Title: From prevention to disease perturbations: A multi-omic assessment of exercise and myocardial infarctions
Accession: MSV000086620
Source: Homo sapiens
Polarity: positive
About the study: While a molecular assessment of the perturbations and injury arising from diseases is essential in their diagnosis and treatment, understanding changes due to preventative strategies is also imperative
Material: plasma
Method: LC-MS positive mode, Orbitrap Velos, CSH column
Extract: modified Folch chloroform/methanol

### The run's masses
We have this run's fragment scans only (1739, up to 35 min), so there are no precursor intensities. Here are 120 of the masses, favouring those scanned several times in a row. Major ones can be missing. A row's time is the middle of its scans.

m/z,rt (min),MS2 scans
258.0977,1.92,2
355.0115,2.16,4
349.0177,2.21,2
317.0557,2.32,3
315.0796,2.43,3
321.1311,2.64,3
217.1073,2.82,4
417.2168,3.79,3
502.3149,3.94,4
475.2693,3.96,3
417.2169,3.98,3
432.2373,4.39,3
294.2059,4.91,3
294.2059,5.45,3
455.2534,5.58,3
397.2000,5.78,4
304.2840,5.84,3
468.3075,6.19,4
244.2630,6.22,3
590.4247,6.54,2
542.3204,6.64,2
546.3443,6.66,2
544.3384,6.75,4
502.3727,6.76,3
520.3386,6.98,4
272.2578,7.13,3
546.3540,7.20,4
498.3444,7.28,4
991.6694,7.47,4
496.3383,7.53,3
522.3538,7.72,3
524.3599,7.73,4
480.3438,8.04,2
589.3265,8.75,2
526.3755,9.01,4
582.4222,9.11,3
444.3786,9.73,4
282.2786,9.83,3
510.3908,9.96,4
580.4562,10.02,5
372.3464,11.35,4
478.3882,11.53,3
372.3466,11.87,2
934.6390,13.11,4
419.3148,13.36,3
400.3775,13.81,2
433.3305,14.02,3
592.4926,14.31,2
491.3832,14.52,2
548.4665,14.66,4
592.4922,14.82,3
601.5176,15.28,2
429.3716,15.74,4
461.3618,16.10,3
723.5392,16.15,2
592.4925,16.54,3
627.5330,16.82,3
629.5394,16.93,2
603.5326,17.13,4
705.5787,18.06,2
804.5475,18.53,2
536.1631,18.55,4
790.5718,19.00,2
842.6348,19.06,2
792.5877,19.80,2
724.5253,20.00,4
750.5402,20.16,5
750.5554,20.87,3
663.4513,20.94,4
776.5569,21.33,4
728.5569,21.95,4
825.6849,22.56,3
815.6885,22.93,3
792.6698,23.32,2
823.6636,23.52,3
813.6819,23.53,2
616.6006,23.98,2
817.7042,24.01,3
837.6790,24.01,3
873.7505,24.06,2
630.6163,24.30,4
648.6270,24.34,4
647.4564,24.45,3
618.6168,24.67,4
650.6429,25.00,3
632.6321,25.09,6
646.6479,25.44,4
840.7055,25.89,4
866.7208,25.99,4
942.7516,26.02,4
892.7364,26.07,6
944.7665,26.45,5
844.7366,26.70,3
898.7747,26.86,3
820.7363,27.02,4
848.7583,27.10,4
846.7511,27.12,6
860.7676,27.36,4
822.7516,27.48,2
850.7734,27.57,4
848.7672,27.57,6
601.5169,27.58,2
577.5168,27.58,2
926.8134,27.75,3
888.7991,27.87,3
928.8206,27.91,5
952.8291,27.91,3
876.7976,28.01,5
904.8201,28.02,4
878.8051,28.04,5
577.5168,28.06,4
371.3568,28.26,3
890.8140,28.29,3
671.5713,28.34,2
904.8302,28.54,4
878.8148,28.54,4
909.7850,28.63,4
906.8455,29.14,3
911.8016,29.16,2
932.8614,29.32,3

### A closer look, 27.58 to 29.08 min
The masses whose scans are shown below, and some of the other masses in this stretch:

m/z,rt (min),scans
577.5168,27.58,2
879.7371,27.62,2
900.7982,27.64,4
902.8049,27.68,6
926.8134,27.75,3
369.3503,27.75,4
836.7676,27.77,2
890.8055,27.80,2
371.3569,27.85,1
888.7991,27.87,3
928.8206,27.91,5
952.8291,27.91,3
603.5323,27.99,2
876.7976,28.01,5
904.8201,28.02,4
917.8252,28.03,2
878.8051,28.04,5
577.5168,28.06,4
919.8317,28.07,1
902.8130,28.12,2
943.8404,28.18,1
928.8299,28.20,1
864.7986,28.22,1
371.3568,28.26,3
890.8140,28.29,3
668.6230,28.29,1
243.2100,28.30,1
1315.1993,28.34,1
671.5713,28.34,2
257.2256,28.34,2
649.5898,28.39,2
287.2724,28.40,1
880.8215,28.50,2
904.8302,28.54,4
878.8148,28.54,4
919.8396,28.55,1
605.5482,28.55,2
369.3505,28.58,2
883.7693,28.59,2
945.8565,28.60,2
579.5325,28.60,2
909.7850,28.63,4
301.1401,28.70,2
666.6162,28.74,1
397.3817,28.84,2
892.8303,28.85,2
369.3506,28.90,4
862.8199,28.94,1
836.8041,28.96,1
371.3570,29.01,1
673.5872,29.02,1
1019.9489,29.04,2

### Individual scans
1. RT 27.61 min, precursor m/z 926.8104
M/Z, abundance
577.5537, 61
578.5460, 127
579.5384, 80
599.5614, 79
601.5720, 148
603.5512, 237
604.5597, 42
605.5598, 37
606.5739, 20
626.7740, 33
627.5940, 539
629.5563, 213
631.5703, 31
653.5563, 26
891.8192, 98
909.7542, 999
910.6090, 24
Composition C59H108NO6+; not identified further. This scan alone may not settle the call.

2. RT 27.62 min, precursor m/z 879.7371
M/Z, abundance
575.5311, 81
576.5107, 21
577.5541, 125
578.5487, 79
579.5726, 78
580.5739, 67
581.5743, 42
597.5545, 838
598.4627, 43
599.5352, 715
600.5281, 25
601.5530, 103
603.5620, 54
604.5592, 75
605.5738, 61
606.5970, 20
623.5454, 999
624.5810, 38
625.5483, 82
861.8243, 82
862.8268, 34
Composition C55H100NaO6+; not identified further. This scan alone may not settle the call.

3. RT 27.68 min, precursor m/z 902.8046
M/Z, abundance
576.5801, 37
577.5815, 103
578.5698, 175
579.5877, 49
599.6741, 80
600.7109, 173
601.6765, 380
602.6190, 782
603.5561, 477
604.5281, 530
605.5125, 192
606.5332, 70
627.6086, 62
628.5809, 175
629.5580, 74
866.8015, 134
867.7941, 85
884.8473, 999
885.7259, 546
Ion formula probably C57H106NO6+. What was isolated is the M+2 isotope of that ion.

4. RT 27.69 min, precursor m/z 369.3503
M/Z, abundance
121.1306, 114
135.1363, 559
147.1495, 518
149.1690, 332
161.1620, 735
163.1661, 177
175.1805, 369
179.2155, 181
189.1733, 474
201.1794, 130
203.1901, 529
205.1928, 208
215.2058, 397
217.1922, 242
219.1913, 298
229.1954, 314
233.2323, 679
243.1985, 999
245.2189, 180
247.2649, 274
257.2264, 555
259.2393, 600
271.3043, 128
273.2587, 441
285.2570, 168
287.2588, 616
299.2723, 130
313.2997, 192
Composition C27H45+; not identified further. This scan alone may not settle the call. Much of the strong signal is not assigned to this ion.

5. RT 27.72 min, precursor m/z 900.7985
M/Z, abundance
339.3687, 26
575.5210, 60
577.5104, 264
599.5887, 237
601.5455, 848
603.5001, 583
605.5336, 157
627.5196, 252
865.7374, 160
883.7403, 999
Ion formula probably C57H106NO6+.

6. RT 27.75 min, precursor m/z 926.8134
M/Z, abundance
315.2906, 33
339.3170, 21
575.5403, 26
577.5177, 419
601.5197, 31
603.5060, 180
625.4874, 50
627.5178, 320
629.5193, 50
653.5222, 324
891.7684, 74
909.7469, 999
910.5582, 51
Ion formula probably C59H108NO6+. This scan alone may not settle the call. Much of the strong signal is not assigned to this ion.

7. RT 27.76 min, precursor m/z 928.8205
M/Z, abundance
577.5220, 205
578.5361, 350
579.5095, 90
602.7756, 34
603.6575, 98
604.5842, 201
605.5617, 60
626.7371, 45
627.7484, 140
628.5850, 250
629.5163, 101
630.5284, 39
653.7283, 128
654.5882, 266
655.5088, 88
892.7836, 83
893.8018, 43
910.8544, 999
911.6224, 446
Ion formula probably C59H108NO6+. What was isolated is the M+2 isotope of that ion.

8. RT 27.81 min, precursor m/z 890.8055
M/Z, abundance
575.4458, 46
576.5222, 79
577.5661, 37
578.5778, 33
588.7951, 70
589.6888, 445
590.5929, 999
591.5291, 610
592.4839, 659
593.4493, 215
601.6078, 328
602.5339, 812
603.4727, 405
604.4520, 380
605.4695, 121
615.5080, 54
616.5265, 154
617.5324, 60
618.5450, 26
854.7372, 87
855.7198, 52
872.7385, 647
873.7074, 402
Composition C56H106NO6+; not identified further. What was isolated is the M+2 isotope of that ion.

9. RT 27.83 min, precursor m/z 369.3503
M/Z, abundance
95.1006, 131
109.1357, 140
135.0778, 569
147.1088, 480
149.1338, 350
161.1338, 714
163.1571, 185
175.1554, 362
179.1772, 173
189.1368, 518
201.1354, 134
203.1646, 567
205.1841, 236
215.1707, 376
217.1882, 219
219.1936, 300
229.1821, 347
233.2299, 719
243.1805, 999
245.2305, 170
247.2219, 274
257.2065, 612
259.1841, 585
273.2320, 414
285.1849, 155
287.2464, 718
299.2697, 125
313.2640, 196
Ion formula probably C27H45+. This scan alone may not settle the call. Much of the strong signal is not assigned to this ion.

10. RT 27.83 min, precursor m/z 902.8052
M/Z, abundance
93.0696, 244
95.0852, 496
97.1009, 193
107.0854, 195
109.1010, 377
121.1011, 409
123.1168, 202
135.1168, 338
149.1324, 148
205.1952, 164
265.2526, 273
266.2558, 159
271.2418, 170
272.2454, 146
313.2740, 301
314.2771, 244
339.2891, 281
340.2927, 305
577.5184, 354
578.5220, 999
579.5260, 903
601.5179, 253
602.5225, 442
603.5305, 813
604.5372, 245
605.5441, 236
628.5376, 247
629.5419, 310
Composition C57H106NO6+; not identified further. What was isolated is the M+2 isotope of that ion.

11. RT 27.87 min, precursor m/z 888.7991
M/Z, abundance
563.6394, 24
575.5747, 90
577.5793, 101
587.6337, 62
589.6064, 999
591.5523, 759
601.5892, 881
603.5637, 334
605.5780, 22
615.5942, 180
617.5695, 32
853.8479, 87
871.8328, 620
Composition C56H106NO6+; not identified further. This scan alone may not settle the call.

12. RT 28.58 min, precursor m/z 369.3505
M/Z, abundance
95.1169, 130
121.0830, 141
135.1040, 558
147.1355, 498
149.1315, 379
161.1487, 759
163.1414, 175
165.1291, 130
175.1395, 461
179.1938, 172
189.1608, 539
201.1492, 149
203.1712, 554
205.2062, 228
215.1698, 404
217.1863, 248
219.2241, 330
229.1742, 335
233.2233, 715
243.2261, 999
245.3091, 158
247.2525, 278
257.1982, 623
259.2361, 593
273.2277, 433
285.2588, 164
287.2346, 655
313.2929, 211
Ion formula probably C27H45+. This scan alone may not settle the call. Much of the strong signal is not assigned to this ion.

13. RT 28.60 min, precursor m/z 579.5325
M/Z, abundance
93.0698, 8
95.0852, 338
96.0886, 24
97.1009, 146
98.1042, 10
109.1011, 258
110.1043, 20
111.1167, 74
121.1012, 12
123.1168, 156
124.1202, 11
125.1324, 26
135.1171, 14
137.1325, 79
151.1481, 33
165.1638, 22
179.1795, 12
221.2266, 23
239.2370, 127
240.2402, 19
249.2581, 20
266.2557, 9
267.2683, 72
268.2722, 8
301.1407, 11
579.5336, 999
Ion formula probably C37H71O4+.

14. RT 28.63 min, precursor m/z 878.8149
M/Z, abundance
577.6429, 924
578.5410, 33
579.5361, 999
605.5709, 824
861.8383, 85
Ion formula probably C55H108NO6+. This scan alone may not settle the call.

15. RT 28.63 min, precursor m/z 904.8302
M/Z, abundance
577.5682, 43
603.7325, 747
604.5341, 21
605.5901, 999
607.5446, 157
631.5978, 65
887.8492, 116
Composition C57H110NO6+; not identified further. This scan alone may not settle the call.

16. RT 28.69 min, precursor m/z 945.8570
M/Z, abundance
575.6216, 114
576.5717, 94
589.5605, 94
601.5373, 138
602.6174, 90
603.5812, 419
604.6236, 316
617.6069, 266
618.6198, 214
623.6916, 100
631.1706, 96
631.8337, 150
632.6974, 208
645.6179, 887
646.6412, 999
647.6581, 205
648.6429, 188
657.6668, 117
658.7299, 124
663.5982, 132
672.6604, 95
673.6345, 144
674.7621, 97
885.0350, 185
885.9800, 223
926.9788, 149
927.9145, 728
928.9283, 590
Ion formula probably C59H113N2O6+. Another ion of the same compound would help confirm this.

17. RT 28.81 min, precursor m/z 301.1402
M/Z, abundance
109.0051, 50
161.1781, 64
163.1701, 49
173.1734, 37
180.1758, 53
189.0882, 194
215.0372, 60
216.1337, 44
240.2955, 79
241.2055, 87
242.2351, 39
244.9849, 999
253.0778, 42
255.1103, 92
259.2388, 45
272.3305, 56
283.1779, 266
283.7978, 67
Ion formula probably C16H22NaO4+. This scan alone may not settle the call.

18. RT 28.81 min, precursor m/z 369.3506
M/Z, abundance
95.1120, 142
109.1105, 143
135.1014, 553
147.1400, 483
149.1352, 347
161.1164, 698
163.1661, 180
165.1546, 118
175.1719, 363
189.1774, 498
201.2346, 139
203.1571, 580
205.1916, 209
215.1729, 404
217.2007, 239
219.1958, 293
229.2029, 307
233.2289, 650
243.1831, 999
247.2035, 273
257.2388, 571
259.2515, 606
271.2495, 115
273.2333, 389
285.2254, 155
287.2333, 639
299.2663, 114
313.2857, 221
Ion formula probably C27H45+. This scan alone may not settle the call. Much of the strong signal is not assigned to this ion.

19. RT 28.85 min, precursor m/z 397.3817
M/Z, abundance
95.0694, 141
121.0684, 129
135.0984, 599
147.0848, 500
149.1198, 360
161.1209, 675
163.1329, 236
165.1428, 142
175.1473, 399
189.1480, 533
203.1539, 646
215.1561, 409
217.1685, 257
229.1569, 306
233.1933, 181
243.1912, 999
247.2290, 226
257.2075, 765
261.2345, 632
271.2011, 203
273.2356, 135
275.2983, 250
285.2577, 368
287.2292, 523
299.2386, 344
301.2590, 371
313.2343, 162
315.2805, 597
Ion formula probably C29H49+. This scan alone may not settle the call. Much of the strong signal is not assigned to this ion.

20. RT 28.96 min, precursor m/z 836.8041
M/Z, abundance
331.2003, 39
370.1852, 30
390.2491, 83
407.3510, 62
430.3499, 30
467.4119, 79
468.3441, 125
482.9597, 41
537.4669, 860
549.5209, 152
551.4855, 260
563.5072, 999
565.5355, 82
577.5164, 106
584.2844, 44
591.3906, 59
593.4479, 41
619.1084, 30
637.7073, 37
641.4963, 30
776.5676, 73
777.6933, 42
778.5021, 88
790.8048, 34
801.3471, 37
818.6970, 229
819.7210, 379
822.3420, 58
Ion formula probably C53H106NO5+. Much of the strong signal is not assigned to this ion.

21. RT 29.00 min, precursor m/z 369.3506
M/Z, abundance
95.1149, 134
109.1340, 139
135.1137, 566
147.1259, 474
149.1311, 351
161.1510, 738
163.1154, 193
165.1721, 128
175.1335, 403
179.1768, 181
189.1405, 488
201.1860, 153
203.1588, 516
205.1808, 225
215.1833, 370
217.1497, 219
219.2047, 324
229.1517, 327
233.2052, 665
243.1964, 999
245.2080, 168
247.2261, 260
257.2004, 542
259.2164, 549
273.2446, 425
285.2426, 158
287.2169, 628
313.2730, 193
Ion formula probably C27H45+. This scan alone may not settle the call. Much of the strong signal is not assigned to this ion.

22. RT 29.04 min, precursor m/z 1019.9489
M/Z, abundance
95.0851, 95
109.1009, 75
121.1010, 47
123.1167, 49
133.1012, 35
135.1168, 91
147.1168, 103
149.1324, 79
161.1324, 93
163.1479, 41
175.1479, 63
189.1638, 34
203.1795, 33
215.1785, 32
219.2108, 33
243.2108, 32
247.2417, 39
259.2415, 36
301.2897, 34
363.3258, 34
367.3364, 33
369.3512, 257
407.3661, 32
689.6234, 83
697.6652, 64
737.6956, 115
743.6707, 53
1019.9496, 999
Tentatively CC(C)CCCC(C)C1CCC2C3CC=C4CC(CCCCCCCCC=CCCCCCCCC(=O)OC5CCC6(C)C(=CCC7C6CCC6(C)C(C(C)CCCC(C)C)CCC76)C5)CCC4(C)C3CCC12C or a related isomer (C72H122O2, [M+H]+).
Possible structures for C72H122O2 [M+H]+ (probability):
  CC(C)CCCC(C)C1CCC2C3CC=C4CC(CCCCCCCCC=CCCCCCCCC(=O)OC5CCC6(C)C(=CCC7C6CCC6(C)C(C(C)CCCC(C)C)CCC76)C5)CCC4(C)C3CCC12C 40%
  something else 60%

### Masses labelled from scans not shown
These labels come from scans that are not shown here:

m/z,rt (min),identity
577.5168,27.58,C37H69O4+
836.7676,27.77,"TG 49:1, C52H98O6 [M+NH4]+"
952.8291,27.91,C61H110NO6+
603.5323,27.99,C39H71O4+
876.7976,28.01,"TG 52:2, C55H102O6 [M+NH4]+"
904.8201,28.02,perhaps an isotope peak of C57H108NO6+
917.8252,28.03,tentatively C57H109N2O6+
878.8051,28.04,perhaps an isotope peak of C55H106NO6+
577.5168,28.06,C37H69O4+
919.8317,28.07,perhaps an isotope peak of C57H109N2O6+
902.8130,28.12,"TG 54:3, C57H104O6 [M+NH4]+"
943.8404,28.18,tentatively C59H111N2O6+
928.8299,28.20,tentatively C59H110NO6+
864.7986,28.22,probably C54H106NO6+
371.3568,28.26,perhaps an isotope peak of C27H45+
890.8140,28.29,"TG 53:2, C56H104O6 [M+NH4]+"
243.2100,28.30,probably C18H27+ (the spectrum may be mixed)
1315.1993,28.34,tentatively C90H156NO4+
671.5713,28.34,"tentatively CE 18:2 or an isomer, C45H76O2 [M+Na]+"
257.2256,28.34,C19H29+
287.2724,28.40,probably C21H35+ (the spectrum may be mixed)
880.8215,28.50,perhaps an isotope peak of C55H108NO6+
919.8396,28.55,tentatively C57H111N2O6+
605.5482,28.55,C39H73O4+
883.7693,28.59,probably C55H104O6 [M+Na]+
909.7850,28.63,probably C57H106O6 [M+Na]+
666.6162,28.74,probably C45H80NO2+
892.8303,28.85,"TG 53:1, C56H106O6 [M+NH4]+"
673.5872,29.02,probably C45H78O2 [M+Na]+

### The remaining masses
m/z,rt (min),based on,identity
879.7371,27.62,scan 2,probably C55H100NaO6+
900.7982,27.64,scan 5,tentatively C57H106NO6+
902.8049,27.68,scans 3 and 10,perhaps an isotope peak of C57H106NO6+
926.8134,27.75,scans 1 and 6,probably C59H108NO6+
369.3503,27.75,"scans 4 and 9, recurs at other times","probably C27H45+ (the spectrum may be mixed) (perhaps background, or a peak's tail)"
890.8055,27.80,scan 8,perhaps an isotope peak of C56H106NO6+
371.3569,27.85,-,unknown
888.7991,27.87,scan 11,probably C56H106NO6+
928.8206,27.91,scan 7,perhaps an isotope peak of C59H108NO6+
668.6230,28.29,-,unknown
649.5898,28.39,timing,probably [M+H]+ of the molecule that gives 671.5713 (tentatively CE 18:2 or an isomer)
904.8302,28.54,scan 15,probably C57H110NO6+
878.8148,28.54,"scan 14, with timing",probably [M+NH4]+ of the molecule that gives 883.7693 (C55H104O6)
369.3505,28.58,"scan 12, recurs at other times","tentatively C27H45+ (the spectrum may be mixed) (perhaps background, or a peak's tail)"
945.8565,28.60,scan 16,tentatively C59H113N2O6+
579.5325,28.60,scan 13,tentatively C37H71O4+
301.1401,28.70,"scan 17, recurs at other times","tentatively C16H22NaO4+ (perhaps background, or a peak's tail)"
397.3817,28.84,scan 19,tentatively C29H49+ (the spectrum may be mixed)
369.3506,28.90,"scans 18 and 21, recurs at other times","tentatively C27H45+ (the spectrum may be mixed) (perhaps background, or a peak's tail)"
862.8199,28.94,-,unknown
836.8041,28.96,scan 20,tentatively C53H106NO5+ (the spectrum may be mixed)
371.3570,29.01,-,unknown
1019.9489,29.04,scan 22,"tentatively CC(C)CCCC(C)C1CCC2C3CC=C4CC(CCCCCCCCC=CCCCCCCCC(=O)OC5CCC6(C)C(=CCC7C6CCC6(C)C(C(C)CCCC(C)C)CCC76)C5)CCC4(C)C3CCC12C or an isomer, C72H122O2 [M+H]+"

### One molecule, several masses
- At 28.34 min, 2 masses probably come from one molecule, tentatively CE 18:2 or an isomer (C45H76O2): 671.5713 [M+Na]+ and 649.5898 [M+H]+.
- At 28.59 min, 2 masses probably come from one molecule, C55H104O6: 883.7693 [M+Na]+ and 878.8148 [M+NH4]+.